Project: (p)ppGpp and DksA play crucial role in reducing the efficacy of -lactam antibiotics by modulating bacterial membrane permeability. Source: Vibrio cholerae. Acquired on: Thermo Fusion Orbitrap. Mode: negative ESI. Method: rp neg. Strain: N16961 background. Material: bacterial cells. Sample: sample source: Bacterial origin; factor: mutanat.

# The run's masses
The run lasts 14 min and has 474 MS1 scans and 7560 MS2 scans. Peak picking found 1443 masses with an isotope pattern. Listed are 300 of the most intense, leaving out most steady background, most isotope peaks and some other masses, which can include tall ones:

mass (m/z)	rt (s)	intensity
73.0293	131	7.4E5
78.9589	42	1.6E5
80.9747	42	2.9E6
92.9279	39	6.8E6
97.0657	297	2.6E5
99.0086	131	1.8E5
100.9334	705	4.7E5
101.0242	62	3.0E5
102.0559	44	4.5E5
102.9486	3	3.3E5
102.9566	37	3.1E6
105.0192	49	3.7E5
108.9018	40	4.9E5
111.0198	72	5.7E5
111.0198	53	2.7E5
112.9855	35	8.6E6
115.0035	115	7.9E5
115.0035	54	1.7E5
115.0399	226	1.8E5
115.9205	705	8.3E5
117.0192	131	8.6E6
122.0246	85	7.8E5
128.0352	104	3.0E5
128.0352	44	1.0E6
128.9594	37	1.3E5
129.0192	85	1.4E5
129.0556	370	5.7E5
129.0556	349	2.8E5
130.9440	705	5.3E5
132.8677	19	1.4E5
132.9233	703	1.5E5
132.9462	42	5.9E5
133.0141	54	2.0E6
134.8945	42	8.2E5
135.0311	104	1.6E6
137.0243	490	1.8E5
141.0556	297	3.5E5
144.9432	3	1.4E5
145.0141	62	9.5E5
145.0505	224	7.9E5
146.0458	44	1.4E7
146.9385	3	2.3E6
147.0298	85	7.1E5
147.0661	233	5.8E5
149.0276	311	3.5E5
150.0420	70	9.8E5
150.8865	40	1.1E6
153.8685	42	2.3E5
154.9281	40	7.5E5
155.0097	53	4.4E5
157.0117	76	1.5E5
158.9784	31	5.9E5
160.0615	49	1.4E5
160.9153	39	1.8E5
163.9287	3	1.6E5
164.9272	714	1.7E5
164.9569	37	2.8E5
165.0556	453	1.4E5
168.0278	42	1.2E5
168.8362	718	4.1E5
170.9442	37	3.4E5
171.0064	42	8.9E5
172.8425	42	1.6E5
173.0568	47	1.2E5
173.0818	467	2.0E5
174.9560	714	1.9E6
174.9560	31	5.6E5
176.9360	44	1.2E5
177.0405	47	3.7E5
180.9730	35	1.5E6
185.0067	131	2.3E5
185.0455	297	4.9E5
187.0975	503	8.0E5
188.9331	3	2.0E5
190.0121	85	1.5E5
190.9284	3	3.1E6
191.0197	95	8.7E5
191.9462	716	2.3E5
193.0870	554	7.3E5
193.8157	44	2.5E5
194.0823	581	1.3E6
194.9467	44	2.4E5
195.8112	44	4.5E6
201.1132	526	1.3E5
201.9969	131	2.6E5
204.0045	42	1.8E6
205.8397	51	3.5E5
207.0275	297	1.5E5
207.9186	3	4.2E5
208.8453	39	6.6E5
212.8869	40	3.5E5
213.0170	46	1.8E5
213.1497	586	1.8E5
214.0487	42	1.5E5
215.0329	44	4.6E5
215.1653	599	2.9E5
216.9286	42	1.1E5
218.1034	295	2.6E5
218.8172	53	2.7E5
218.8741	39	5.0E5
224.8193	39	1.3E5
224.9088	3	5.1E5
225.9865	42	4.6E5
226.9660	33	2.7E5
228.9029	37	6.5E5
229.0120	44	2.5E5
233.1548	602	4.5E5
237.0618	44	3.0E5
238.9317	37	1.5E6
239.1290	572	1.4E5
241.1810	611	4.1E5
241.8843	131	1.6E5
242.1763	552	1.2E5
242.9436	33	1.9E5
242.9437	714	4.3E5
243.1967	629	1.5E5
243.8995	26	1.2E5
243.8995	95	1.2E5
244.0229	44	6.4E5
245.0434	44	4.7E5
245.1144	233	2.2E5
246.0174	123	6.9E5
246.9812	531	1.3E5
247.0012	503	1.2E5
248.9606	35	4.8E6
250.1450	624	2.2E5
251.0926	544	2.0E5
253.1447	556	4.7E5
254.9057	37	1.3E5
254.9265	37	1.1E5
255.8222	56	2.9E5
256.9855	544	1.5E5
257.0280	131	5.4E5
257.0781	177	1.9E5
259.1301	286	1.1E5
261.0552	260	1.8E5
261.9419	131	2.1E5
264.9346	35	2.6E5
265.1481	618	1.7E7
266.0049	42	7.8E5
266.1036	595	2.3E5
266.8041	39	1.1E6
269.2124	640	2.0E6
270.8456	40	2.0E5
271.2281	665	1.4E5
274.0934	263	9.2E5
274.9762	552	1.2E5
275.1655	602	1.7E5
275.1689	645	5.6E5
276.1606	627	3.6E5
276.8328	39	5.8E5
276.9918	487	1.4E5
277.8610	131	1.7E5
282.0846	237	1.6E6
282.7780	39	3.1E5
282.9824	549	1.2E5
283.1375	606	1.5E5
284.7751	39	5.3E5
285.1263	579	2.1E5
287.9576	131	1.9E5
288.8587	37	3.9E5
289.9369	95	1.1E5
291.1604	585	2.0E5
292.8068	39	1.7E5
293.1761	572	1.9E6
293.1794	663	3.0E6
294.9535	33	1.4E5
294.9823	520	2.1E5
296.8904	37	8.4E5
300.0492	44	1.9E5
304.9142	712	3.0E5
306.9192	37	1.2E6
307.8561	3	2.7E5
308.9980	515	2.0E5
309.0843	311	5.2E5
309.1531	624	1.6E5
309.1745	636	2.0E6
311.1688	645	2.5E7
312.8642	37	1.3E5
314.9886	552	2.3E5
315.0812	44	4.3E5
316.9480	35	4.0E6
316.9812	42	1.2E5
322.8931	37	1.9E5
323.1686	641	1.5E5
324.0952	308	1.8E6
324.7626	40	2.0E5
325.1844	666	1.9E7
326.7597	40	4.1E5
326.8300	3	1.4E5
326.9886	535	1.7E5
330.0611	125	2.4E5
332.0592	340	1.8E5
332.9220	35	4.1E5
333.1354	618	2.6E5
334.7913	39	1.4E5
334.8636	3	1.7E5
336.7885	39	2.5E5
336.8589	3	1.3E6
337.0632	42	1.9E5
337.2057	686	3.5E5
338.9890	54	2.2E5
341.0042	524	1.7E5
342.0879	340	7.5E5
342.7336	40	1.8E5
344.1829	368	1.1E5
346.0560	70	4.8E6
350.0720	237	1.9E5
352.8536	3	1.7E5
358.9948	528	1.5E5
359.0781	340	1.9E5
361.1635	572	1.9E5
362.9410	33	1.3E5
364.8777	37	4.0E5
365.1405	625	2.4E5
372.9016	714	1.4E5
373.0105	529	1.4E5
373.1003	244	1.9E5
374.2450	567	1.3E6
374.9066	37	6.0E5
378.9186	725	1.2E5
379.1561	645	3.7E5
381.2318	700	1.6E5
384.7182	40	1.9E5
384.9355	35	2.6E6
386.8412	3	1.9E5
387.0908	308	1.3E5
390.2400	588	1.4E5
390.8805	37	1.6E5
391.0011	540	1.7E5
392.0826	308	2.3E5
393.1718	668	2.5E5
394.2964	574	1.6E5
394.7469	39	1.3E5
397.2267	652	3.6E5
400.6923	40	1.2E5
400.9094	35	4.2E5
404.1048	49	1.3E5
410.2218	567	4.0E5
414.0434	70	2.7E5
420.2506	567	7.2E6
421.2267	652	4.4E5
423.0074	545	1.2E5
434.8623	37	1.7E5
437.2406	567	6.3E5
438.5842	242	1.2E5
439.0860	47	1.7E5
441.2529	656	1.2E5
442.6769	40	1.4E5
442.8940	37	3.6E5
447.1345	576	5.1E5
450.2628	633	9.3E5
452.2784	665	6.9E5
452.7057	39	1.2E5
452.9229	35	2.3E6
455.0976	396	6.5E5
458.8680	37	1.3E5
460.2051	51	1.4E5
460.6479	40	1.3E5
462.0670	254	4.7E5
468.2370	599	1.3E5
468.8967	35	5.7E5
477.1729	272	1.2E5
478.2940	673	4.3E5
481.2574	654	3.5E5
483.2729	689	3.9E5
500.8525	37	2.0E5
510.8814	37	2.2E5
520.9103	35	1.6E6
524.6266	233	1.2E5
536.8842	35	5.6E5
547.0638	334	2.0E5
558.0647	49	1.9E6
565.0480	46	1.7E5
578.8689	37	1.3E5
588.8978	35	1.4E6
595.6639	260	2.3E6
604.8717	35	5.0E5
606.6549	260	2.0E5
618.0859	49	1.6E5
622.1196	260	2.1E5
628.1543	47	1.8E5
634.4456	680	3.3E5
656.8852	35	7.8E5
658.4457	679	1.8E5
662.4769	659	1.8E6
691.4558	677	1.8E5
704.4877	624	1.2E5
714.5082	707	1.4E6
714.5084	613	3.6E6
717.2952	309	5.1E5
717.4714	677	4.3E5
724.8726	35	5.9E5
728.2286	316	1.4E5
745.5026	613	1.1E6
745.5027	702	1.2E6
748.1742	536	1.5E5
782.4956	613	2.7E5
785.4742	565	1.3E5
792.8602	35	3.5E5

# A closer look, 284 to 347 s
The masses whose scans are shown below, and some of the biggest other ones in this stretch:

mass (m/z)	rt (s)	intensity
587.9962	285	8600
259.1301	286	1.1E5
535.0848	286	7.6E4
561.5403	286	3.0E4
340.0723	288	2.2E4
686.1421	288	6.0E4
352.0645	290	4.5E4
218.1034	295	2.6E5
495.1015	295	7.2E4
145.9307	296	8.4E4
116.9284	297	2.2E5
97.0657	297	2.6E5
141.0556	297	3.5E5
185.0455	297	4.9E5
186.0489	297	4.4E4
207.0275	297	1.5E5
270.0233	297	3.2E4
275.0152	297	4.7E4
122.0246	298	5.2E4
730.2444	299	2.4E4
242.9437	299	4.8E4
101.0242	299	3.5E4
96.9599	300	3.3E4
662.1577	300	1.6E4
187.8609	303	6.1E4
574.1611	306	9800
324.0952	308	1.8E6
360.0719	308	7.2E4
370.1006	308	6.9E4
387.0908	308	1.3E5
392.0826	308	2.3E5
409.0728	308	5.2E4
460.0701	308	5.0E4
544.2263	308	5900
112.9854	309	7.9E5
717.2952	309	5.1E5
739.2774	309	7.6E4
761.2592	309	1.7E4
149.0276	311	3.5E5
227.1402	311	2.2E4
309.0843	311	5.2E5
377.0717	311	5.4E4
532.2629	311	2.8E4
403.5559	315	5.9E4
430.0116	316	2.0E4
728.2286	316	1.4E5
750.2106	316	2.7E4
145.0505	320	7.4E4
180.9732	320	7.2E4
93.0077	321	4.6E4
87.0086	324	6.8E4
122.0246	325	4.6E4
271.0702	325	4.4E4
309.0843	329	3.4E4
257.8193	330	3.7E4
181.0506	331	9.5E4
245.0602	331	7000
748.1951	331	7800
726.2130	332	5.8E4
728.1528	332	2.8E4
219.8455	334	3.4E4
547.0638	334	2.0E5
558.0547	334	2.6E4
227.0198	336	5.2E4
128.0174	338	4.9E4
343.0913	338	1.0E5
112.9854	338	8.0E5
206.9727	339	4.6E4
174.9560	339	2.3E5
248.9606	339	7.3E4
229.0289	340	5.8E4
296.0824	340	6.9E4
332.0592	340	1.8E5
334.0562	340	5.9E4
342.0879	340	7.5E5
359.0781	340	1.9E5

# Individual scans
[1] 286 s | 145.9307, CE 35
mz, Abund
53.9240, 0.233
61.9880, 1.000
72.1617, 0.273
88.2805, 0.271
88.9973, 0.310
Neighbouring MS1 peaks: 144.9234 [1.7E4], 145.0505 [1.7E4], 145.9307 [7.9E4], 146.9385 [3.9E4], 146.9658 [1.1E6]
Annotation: Likely inorganic or metal-containing ion. A better scan would help confirm this. (p = 0.78)

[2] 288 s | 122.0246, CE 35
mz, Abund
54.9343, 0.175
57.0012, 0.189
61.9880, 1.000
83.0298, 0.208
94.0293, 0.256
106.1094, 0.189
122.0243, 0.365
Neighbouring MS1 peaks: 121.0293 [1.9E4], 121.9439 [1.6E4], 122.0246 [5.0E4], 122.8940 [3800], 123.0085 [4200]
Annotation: The ion is C6H4NO2-. A better scan would help confirm this. Much of the strong signal is not assigned to this ion.

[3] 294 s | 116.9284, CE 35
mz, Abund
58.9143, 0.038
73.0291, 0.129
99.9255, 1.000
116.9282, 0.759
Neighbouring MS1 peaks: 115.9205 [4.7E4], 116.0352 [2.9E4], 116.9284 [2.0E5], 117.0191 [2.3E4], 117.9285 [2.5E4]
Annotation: Likely inorganic or metal-containing ion. A better scan would help confirm this. (p = 0.78)

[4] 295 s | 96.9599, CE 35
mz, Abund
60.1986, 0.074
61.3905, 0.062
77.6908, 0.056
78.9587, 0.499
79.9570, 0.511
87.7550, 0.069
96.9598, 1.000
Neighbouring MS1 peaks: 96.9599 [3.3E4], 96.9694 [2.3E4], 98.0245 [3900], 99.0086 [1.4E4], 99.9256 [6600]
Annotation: Likely inorganic or metal-containing ion. A better scan would help confirm this. (p = 0.78)

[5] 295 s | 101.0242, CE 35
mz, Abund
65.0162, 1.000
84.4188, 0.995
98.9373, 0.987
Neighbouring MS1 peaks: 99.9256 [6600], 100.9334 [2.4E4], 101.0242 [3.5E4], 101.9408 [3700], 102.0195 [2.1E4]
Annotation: Tentative composition C4H5O3-. May be an in-source fragment. Much of the strong signal is not assigned to this ion.

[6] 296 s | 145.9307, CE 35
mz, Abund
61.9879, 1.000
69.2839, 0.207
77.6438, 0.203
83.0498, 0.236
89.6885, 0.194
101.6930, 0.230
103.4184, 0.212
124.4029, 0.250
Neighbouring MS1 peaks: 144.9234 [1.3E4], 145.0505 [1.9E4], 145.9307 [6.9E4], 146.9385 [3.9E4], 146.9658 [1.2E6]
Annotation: Likely inorganic or metal-containing ion. A better scan would help confirm this. (p = 0.78)

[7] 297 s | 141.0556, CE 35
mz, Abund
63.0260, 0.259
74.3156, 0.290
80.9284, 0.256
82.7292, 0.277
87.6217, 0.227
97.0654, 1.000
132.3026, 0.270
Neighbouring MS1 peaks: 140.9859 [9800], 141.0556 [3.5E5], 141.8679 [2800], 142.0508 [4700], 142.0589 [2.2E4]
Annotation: Ion C7H9O3-, likely [M-H]- of C7H10O3; structure open. Much of the strong signal is not assigned to this ion.

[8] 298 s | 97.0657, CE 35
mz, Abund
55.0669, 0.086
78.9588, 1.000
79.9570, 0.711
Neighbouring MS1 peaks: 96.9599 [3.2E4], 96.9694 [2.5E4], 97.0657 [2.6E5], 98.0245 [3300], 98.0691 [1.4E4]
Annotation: Elutes with scan 7, whose fragments include this mass, so it may be a piece formed before the scan. Without that clue: Tentative composition C6H9O-. May be an in-source fragment. Much of the strong signal is not assigned to this ion.

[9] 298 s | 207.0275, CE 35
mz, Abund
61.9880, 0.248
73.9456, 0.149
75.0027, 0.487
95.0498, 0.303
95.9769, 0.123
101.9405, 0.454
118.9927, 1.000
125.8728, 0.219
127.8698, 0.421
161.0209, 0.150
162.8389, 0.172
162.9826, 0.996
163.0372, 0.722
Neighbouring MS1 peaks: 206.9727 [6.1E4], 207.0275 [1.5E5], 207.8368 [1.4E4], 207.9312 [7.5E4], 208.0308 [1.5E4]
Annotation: The ion is C8H8NaO5-. Another ion of the same compound would help confirm this. Much of the strong signal is not assigned to this ion.

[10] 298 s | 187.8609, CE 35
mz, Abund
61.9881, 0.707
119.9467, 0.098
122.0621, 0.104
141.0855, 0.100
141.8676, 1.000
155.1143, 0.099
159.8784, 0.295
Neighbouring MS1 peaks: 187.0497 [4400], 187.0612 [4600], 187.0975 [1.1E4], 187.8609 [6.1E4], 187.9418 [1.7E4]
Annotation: Likely inorganic or metal-containing ion. A better scan would help confirm this. (p = 0.78)

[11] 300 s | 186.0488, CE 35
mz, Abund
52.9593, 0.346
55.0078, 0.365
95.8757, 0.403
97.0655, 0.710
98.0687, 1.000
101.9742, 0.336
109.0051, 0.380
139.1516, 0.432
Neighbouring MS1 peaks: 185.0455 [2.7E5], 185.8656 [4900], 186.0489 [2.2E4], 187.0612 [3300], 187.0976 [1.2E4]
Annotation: Tentative composition C8H9O5-. The selected precursor is its M+1 isotope peak.

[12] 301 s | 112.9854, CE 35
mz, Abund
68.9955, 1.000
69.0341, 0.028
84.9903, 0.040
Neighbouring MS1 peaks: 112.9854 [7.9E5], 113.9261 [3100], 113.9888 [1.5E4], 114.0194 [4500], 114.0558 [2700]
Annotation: [M-H]- of C2HF3O2, probably Trifluoroacetic acid, O=C(O)C(F)(F)F. (p = 0.81). Likely class: Carboxylic acids and derivatives.
Peaks:
  68.9955 = CF3-
Structure candidates for C2HF3O2 [M-H]-, most likely first:
  Trifluoroacetic acid, O=C(O)C(F)(F)F, p=81%
  something else, p=19%

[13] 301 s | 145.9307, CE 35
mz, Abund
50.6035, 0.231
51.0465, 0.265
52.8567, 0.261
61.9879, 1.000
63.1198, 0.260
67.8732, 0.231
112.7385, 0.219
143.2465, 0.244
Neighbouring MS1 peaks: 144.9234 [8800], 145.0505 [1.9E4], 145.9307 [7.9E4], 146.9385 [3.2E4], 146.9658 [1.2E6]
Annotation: Likely inorganic or metal-containing ion. A better scan would help confirm this. (p = 0.78)

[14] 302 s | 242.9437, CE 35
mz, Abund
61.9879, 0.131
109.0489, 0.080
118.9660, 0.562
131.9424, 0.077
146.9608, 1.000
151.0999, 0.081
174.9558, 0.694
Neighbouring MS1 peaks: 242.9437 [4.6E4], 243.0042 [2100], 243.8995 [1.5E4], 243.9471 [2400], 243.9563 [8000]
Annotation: Likely inorganic or metal-containing ion. A better scan would help confirm this. (p = 0.78)

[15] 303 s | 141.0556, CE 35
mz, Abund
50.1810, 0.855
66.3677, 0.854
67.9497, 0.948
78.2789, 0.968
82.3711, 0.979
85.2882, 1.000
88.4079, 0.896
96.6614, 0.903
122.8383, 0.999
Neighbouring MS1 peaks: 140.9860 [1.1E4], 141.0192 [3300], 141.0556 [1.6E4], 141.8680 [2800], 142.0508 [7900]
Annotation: Tentative composition C7H9O3-. A better scan would help confirm this. Much of the strong signal is not assigned to this ion.

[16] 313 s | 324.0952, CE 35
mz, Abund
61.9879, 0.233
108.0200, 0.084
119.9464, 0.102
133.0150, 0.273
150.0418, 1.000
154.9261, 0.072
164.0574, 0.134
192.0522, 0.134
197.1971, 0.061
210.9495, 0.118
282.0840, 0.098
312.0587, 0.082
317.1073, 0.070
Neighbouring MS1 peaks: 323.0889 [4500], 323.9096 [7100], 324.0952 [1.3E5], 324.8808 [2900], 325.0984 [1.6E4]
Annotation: The ion is C12H14N5O6-. (p = 0.98).
Peaks:
  282.0840 = C10H12N5O5-
  192.0522 = C7H6N5O2-
  164.0574 = C6H6N5O-
  150.0418 = C5H4N5O-
  108.0200 = C4H2N3O-

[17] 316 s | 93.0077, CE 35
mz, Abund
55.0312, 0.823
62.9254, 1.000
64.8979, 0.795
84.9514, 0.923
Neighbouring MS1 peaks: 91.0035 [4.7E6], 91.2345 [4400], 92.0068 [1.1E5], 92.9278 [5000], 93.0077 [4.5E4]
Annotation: Likely inorganic or metal-containing ion. (p = 0.65)

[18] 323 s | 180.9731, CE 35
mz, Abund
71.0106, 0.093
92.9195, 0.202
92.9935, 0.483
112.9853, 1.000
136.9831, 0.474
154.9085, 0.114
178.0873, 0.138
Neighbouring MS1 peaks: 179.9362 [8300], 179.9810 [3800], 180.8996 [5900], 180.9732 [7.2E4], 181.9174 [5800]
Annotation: The ion is C3HF3NaO4-. Another ion of the same compound would help confirm this. (p = 0.91).
Peaks:
  136.9831 = C2HF3NaO2-
  112.9853 = C2F3O2-

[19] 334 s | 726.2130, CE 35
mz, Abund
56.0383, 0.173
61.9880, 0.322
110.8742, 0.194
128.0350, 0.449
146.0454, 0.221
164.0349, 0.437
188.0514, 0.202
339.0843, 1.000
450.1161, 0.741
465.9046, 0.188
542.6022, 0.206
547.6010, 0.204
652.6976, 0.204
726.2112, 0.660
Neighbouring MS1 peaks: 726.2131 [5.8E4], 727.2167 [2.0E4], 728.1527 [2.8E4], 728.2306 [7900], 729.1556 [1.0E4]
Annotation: Tentative composition C30H32N9O13-. (p = 0.89).
Peaks:
  726.2112 = C30H32N9O13- precursor
  450.1161 = C20H16N7O6-
  339.0843 = C15H11N6O4-
  164.0349 = C8H6NO3-
  146.0454 = C5H8NO4-
  128.0350 = C5H6NO3-

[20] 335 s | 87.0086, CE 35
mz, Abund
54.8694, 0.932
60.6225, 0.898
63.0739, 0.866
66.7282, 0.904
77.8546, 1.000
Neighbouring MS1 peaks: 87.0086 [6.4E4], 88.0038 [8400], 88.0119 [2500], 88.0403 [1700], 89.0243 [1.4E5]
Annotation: The ion is C3H3O3-. May be an in-source fragment. Much of the strong signal is not assigned to this ion.

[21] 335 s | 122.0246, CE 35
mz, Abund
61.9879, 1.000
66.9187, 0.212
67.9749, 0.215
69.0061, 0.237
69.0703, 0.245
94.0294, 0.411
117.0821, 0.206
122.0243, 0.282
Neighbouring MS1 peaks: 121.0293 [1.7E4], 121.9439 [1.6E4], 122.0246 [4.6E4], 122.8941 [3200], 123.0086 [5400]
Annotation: Tentative composition C6H4NO2-. A better scan would help confirm this. Much of the strong signal is not assigned to this ion.

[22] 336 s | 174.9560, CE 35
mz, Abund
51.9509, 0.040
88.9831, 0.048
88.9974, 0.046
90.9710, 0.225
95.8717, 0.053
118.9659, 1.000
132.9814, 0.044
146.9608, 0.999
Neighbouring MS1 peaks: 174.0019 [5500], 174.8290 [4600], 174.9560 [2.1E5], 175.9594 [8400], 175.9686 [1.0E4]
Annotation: Reads as calcium adduct ion (CaC3H3O6-). (p = 0.89)

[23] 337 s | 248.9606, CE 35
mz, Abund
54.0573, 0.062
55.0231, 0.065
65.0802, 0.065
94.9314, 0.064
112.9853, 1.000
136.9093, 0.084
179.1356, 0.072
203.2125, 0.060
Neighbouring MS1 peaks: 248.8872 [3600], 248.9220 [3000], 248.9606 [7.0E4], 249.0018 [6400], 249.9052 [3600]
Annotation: Likely inorganic or metal-containing ion. A better scan would help confirm this. (p = 0.78)

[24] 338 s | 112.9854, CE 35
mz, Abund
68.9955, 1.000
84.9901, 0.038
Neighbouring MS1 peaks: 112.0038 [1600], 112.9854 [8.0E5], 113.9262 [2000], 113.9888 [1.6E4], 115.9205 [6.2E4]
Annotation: [M-H]- of C2HF3O2, probably Trifluoroacetic acid, O=C(O)C(F)(F)F. (p = 0.81). Likely class: Carboxylic acids and derivatives.
Peaks:
  68.9955 = CF3-
Structure candidates for C2HF3O2 [M-H]-, most likely first:
  Trifluoroacetic acid, O=C(O)C(F)(F)F, p=81%
  something else, p=19%

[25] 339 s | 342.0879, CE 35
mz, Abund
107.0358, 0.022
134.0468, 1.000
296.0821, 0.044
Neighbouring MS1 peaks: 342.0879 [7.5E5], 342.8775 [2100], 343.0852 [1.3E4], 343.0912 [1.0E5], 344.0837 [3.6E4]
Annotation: [M+HCOO]- of C11H15N5O3S, probably 5'-methylthioadenosine, CSCC1OC(n2cnc3c(N)ncnc32)C(O)C1O. (p = 0.82).
Peaks:
  296.0821 = C11H14N5O3S-
  134.0468 = C5H4N5- deprotonated adenine
Structure candidates for C11H15N5O3S [M+HCOO]-, most likely first:
  5'-methylthioadenosine, CSCC1OC(n2cnc3c(N)ncnc32)C(O)C1O, p=82%
  something else, p=18%

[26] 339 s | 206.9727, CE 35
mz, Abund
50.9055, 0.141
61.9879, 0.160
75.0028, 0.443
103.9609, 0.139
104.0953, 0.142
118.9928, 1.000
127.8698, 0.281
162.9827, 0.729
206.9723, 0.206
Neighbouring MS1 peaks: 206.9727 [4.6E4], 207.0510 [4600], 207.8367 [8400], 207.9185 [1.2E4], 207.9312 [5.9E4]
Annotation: Likely inorganic or metal-containing ion. (p = 0.80)

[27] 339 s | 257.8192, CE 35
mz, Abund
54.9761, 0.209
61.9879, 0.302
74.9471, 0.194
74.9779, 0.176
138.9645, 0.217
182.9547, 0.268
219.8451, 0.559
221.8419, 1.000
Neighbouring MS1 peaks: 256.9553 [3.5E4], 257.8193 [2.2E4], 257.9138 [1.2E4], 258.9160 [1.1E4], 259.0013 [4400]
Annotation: Likely inorganic or metal-containing ion. (p = 0.80)

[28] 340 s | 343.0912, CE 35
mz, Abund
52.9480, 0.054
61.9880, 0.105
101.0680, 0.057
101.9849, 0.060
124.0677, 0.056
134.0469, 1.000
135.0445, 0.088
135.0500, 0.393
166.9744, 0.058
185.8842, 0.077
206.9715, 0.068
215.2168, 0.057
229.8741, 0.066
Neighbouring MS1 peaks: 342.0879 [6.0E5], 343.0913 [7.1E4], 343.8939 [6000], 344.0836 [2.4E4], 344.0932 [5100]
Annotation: Tentative composition C12H16N5O5S-. The selected precursor is its M+1 isotope peak. (p = 0.80)

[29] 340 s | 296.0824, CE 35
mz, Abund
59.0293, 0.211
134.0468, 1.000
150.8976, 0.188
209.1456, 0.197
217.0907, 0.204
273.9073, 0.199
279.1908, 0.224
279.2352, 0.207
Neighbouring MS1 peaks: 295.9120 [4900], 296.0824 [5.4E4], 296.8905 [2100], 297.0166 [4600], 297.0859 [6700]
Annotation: Comes out with scan 25, and together they fit one molecule, C11H15N5O3S, as [M+HCOO]- there and [M-H]- here. Tentatively 5'-methylthioadenosine, CSCC1OC(n2cnc3c(N)ncnc32)C(O)C1O or a related isomer (C11H15N5O3S, [M-H]-). Much of the strong signal is not assigned to this ion.

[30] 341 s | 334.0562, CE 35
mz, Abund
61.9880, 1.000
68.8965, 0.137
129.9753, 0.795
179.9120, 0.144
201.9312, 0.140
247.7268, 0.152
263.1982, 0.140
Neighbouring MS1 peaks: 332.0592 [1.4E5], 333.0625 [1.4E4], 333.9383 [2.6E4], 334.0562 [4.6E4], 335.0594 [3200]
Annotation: Likely inorganic or metal-containing ion. (p = 0.65)

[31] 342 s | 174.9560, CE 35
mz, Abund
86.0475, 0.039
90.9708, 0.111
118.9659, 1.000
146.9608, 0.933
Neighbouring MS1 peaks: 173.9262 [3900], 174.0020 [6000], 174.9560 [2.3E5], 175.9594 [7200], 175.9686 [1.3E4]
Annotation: Reads as calcium adduct ion (CaC3H3O6-). (p = 0.89)

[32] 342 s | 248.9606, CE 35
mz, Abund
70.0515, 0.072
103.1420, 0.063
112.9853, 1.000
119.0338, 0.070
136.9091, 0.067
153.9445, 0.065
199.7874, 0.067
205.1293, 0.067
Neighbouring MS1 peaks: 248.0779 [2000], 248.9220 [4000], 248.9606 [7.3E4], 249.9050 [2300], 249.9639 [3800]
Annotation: Likely inorganic or metal-containing ion. (p = 0.65)

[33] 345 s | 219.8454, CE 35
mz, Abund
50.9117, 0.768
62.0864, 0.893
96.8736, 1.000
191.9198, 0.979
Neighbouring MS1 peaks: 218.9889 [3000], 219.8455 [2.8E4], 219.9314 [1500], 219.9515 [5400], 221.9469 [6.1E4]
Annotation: Likely inorganic or metal-containing ion. (p = 0.65)

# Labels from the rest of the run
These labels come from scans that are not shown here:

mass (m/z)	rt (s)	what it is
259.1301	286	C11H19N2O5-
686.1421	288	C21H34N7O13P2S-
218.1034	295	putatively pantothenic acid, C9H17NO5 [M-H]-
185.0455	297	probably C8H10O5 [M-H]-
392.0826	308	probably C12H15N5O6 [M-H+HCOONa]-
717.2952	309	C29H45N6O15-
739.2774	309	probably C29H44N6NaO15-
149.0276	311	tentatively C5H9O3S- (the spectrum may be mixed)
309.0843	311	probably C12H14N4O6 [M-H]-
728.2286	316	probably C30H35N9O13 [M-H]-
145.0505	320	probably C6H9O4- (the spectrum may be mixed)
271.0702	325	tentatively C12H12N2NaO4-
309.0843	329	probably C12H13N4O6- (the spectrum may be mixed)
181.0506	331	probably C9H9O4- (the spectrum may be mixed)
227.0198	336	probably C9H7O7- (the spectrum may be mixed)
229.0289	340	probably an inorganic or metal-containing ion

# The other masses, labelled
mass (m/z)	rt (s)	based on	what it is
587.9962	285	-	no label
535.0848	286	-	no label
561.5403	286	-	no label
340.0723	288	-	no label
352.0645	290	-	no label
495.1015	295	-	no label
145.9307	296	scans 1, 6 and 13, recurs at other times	probably an inorganic or metal-containing ion (perhaps background, or a peak's tail)
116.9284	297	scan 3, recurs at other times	probably an inorganic or metal-containing ion (perhaps background, or a peak's tail)
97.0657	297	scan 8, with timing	C6H9O-, probably an in-source fragment of the molecule that gives 141.0556 (C7H10O3)
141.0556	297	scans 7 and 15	probably C7H10O3 [M-H]- (the spectrum may be mixed)
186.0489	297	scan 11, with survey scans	probably an isotope peak of 185.0455
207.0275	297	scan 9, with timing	probably [M+Na-2H]- of the molecule that gives 185.0455 (C8H10O5)
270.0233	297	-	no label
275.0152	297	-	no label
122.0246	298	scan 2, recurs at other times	probably C6H4NO2- (the spectrum may be mixed) (perhaps background, or a peak's tail)
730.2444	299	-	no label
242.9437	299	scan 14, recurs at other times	probably an inorganic or metal-containing ion (perhaps background, or a peak's tail)
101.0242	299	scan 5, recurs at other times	tentatively C4H5O3- (the spectrum may be mixed) (perhaps background, or a peak's tail)
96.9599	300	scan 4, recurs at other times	probably an inorganic or metal-containing ion (perhaps background, or a peak's tail)
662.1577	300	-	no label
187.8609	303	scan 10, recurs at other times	probably an inorganic or metal-containing ion (perhaps background, or a peak's tail)
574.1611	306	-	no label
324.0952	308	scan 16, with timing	probably [M-H]- of the molecule that gives 392.0826 (C12H15N5O6)
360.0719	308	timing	probably [M+Cl]- of the molecule that gives 392.0826 (C12H15N5O6)
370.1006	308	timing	probably [M+HCOO]- of the molecule that gives 392.0826 (C12H15N5O6)
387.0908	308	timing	probably [M+NO3]- of the molecule that gives 392.0826 (C12H15N5O6)
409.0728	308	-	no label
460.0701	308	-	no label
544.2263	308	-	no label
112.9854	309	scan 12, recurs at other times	likely Trifluoroacetic acid, C2HF3O2 [M-H]-, usually a lab contaminant (perhaps background, or a peak's tail)
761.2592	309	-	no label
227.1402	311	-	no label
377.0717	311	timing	probably [M-H+HCOONa]- of the molecule that gives 309.0843 (C12H14N4O6)
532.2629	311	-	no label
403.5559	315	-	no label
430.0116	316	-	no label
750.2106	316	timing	probably [M+Na-2H]- of the molecule that gives 728.2286 (C30H35N9O13)
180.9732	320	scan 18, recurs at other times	probably C3HF3NaO4- (perhaps background, or a peak's tail)
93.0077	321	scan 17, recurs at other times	probably an inorganic or metal-containing ion (perhaps background, or a peak's tail)
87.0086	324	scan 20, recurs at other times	probably C3H3O3- (the spectrum may be mixed) (perhaps background, or a peak's tail)
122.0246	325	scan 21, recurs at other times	tentatively C6H4NO2- (the spectrum may be mixed) (perhaps background, or a peak's tail)
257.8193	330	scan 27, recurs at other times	probably an inorganic or metal-containing ion (perhaps background, or a peak's tail)
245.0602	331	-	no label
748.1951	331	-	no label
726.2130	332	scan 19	tentatively C30H32N9O13-
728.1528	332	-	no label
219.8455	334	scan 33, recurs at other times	probably an inorganic or metal-containing ion (perhaps background, or a peak's tail)
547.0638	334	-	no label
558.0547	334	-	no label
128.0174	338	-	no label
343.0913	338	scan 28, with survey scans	probably an isotope peak of 342.0879
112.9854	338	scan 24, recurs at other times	likely Trifluoroacetic acid, C2HF3O2 [M-H]-, usually a lab contaminant (perhaps background, or a peak's tail)
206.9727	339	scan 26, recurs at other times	probably an inorganic or metal-containing ion (perhaps background, or a peak's tail)
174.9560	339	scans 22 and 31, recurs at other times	probably a calcium adduct ion (perhaps background, or a peak's tail)
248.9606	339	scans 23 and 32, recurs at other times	probably an inorganic or metal-containing ion (perhaps background, or a peak's tail)
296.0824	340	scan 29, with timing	probably [M-H]- of the molecule that gives 342.0879 (likely 5'-methylthioadenosine)
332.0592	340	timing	probably [M+Cl]- of the molecule that gives 342.0879 (likely 5'-methylthioadenosine)
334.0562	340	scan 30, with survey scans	probably an isotope peak of 332.0592
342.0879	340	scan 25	likely 5'-methylthioadenosine, C11H15N5O3S [M+HCOO]-
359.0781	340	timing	probably [M+NO3]- of the molecule that gives 342.0879 (likely 5'-methylthioadenosine)

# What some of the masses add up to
- At 297 s, 2 masses probably come from one molecule, C7H10O3: 141.0556 [M-H]- and 97.0657 fragment.
- At 297 s, 2 masses probably come from one molecule, C8H10O5: 185.0455 [M-H]- and 207.0275 [M+Na-2H]-.
- At 308 s, 5 masses probably come from one molecule, C12H15N5O6: 392.0826 [M-H+HCOONa]-, 324.0952 [M-H]-, 370.1006 [M+HCOO]-, 360.0719 [M+Cl]- and 387.0908 [M+NO3]-.
- At 311 s, 2 masses probably come from one molecule, C12H14N4O6: 309.0843 [M-H]- and 377.0717 [M-H+HCOONa]-.
- At 316 s, 2 masses probably come from one molecule, C30H35N9O13: 728.2286 [M-H]- and 750.2106 [M+Na-2H]-.
- At 340 s, 4 masses probably come from one molecule, likely 5'-methylthioadenosine (C11H15N5O3S): 342.0879 [M+HCOO]-, 296.0824 [M-H]-, 332.0592 [M+Cl]- and 359.0781 [M+NO3]-.